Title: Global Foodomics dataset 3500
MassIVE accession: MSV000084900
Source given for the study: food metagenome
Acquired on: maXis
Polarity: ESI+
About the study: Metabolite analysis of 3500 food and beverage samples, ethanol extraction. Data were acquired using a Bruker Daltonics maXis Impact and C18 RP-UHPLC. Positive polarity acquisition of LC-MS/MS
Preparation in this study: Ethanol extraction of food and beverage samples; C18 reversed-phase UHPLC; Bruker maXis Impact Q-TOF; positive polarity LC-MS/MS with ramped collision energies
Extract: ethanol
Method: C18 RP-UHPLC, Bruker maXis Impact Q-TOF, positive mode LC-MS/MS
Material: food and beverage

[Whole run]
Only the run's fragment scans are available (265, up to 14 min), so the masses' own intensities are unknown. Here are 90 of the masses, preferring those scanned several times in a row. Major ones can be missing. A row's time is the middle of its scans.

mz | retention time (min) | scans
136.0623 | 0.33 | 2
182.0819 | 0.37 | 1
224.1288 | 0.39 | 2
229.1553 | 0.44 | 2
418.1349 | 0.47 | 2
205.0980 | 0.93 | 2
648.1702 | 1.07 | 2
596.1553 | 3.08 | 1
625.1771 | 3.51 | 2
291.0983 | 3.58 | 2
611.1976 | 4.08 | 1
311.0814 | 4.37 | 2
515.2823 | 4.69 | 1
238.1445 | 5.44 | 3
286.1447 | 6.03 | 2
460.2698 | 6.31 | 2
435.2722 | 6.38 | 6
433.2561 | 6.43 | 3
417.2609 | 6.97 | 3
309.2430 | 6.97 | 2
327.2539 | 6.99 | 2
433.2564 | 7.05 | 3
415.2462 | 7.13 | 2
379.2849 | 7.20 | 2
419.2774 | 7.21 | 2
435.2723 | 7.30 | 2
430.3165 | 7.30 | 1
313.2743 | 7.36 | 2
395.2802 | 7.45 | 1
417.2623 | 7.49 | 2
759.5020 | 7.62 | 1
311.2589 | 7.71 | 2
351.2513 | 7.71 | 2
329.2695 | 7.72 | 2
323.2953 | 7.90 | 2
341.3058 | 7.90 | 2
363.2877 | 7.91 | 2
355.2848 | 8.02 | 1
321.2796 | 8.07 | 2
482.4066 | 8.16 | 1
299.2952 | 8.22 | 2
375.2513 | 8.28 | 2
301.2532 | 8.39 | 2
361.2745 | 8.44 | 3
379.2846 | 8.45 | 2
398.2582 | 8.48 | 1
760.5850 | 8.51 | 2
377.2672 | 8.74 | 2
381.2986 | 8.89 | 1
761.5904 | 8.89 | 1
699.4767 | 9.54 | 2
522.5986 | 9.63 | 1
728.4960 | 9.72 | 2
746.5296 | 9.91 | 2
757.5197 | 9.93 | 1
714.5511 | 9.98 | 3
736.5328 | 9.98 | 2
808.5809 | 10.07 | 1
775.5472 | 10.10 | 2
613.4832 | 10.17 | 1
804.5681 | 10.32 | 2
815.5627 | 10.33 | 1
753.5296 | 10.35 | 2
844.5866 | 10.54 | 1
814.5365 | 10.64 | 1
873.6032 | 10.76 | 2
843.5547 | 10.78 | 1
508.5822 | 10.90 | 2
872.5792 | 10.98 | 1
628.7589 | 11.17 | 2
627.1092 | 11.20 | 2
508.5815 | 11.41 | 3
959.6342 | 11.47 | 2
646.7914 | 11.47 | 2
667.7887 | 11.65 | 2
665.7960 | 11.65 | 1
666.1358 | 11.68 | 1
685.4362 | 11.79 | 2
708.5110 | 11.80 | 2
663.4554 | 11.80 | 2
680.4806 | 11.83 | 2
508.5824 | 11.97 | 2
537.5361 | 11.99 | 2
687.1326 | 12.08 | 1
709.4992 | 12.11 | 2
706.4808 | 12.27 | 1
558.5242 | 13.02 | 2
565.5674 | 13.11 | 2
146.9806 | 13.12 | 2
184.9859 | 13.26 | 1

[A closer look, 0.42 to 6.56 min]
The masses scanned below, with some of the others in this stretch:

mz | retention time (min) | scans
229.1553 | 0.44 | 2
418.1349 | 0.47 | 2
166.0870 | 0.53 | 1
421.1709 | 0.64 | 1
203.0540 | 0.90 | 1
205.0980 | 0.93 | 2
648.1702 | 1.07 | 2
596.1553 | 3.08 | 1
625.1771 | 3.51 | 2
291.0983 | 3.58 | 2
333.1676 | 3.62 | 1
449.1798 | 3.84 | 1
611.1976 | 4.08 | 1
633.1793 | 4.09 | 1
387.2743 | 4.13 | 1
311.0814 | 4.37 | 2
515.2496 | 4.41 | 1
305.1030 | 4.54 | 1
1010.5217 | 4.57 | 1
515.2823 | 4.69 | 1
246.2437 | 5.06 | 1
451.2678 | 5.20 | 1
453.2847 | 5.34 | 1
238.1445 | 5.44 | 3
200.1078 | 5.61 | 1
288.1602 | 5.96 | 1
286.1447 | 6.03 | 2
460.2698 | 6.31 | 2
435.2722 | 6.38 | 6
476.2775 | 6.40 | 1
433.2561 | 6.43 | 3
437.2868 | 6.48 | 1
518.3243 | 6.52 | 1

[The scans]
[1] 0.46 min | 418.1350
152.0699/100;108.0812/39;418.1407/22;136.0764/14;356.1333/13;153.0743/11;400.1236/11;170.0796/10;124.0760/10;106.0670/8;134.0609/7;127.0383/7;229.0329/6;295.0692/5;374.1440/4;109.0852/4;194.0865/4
Neutral losses: H2O to 400.1236. The ion is C17H24NO11+.

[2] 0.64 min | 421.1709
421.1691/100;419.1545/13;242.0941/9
Tentative composition C16H30NaO11+. This scan alone may not settle the call.

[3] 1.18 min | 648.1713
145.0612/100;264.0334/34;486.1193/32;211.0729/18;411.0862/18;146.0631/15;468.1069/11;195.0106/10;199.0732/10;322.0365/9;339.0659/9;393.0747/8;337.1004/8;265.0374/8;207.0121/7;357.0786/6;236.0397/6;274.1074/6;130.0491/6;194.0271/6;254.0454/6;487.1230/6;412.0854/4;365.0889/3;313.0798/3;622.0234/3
Neutral losses: C6H10O5 to 486.1193, C6H12O6 to 468.1069. Ion C25H34N3O15S+, likely [M+H]+ of C25H33N3O15S; structure open. Estimated probability 0.90. Class: Carboxylic acids and derivatives.

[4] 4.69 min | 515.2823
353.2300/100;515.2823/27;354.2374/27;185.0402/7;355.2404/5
Neutral losses: C6H10O5 to 353.2300. Tentative composition C24H44NaO10+. Estimated probability 0.77.

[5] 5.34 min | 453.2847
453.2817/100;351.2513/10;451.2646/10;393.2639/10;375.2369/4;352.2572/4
Neutral losses: C2H4O2 to 393.2639, C6H6 to 375.2369. Ion C23H42NaO7+, likely [M+Na]+ of C23H42O7; structure open. This scan alone may not settle the call. Estimated probability 0.87.

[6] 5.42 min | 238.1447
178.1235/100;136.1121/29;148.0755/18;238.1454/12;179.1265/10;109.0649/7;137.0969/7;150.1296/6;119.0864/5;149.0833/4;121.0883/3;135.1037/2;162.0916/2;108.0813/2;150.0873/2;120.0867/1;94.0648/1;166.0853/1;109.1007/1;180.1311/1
Neutral losses: C2H4O2 to 178.1235. Ion C13H20NO3+, likely [M+H]+ of C13H19NO3; structure open. Estimated probability 0.86.

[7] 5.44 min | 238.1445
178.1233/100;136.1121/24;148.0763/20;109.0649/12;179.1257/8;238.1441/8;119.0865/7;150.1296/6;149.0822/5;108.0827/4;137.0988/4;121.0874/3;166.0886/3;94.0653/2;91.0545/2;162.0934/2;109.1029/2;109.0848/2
Neutral losses: C2H4O2 to 178.1233. Ion C13H20NO3+, likely [M+H]+ of C13H19NO3; structure open. Estimated probability 0.86.

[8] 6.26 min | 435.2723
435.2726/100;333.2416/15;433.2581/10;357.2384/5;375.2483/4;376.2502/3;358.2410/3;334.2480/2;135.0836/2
Tentative composition C23H40NaO6+. This scan alone may not settle the call.

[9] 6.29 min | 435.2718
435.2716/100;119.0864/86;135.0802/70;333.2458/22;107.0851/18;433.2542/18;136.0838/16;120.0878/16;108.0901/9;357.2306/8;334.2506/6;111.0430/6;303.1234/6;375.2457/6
Ion C23H40NaO6+, likely [M+Na]+ of C23H40O6; structure open. This scan alone may not settle the call. Estimated probability 0.88.

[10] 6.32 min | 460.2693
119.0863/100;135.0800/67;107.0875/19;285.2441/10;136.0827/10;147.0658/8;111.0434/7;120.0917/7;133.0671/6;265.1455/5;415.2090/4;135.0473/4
Low-mass fragments fit 119.0863 C9H11+. Formula: undetermined. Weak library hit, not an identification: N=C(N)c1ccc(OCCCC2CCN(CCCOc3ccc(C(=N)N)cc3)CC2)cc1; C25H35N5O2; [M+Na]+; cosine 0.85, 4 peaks.

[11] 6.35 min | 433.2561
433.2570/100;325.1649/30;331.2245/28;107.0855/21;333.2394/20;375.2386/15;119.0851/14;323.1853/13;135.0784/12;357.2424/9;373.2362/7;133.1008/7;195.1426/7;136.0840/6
Neutral losses: C2H4O2 to 373.2362. Ion C23H38NaO6+, likely [M+Na]+ of C23H38O6; structure open. Estimated probability 0.71.

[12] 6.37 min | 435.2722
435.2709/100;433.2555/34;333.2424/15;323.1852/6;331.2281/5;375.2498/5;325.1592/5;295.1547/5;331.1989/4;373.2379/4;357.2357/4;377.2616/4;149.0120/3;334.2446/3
Neutral losses: C2H4O2 to 375.2498. Tentative composition C23H40NaO6+.

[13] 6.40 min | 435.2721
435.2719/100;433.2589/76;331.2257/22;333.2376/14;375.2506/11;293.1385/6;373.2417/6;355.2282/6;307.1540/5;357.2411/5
Neutral losses: C2H4O2 to 375.2506. Ion C23H40NaO6+, likely [M+Na]+ of C23H40O6; structure open.

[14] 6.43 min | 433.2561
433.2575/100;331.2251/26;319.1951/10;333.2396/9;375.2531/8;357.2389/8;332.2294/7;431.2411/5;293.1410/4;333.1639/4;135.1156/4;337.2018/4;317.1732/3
Tentative composition C23H38NaO6+. This scan alone may not settle the call. Estimated probability 0.70.

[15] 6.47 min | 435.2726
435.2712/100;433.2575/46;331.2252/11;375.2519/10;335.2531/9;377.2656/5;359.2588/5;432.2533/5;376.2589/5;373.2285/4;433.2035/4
Neutral losses: C2H4O2 to 375.2519. Tentative composition C23H40NaO6+.

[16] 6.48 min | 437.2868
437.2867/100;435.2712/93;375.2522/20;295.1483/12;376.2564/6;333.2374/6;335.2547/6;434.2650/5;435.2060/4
Tentative composition C23H42NaO6+.

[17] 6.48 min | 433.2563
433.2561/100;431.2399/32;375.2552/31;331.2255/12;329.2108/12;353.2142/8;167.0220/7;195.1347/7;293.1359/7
Tentative composition C23H38NaO6+. Estimated probability 0.72.

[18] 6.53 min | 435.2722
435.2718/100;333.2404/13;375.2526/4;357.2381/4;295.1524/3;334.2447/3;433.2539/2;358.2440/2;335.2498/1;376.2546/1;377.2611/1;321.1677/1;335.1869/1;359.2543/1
Neutral losses: C2H4O2 to 375.2526. Tentative composition C23H40NaO6+. This scan alone may not settle the call. Estimated probability 0.78.

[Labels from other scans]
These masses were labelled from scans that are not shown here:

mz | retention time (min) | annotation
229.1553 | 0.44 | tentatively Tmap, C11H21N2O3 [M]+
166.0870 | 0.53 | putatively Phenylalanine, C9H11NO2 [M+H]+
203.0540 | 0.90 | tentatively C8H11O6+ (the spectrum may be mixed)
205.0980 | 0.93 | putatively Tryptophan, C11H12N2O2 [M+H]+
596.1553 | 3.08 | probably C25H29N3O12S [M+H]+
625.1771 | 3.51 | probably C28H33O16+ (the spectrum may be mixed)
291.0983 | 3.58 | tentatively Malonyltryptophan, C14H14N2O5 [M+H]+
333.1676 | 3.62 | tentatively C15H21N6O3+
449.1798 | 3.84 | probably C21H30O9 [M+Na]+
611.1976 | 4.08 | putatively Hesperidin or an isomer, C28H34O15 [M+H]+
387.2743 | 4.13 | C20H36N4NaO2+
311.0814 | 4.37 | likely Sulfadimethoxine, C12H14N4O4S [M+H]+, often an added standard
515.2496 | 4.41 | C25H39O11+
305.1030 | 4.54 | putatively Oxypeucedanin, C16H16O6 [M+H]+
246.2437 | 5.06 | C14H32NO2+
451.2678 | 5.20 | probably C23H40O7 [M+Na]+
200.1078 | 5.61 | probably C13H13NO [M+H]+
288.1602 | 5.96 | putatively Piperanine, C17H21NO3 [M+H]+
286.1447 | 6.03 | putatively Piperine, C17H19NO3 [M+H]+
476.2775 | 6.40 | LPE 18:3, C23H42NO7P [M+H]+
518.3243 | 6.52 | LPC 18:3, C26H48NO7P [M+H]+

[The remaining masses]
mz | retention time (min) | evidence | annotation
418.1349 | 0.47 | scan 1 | probably C17H24NO11+
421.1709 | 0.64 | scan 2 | tentatively C16H30NaO11+
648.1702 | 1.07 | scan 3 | probably C25H33N3O15S [M+H]+
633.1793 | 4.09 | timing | probably [M+Na]+ of the molecule that gives 611.1976 (putatively Hesperidin or an isomer)
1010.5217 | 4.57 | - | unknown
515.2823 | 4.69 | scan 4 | tentatively C24H44NaO10+
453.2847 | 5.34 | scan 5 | probably C23H42O7 [M+Na]+
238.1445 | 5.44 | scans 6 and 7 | probably C13H19NO3 [M+H]+
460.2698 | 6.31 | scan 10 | unknown
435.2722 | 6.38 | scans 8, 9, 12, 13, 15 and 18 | probably C23H40O6 [M+Na]+
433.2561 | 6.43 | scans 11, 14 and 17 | probably C23H38O6 [M+Na]+
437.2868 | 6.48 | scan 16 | tentatively C23H42NaO6+

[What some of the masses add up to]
- At 4.08 min, 2 masses probably come from one molecule, putatively Hesperidin or an isomer (C28H34O15): 611.1976 [M+H]+ and 633.1793 [M+Na]+.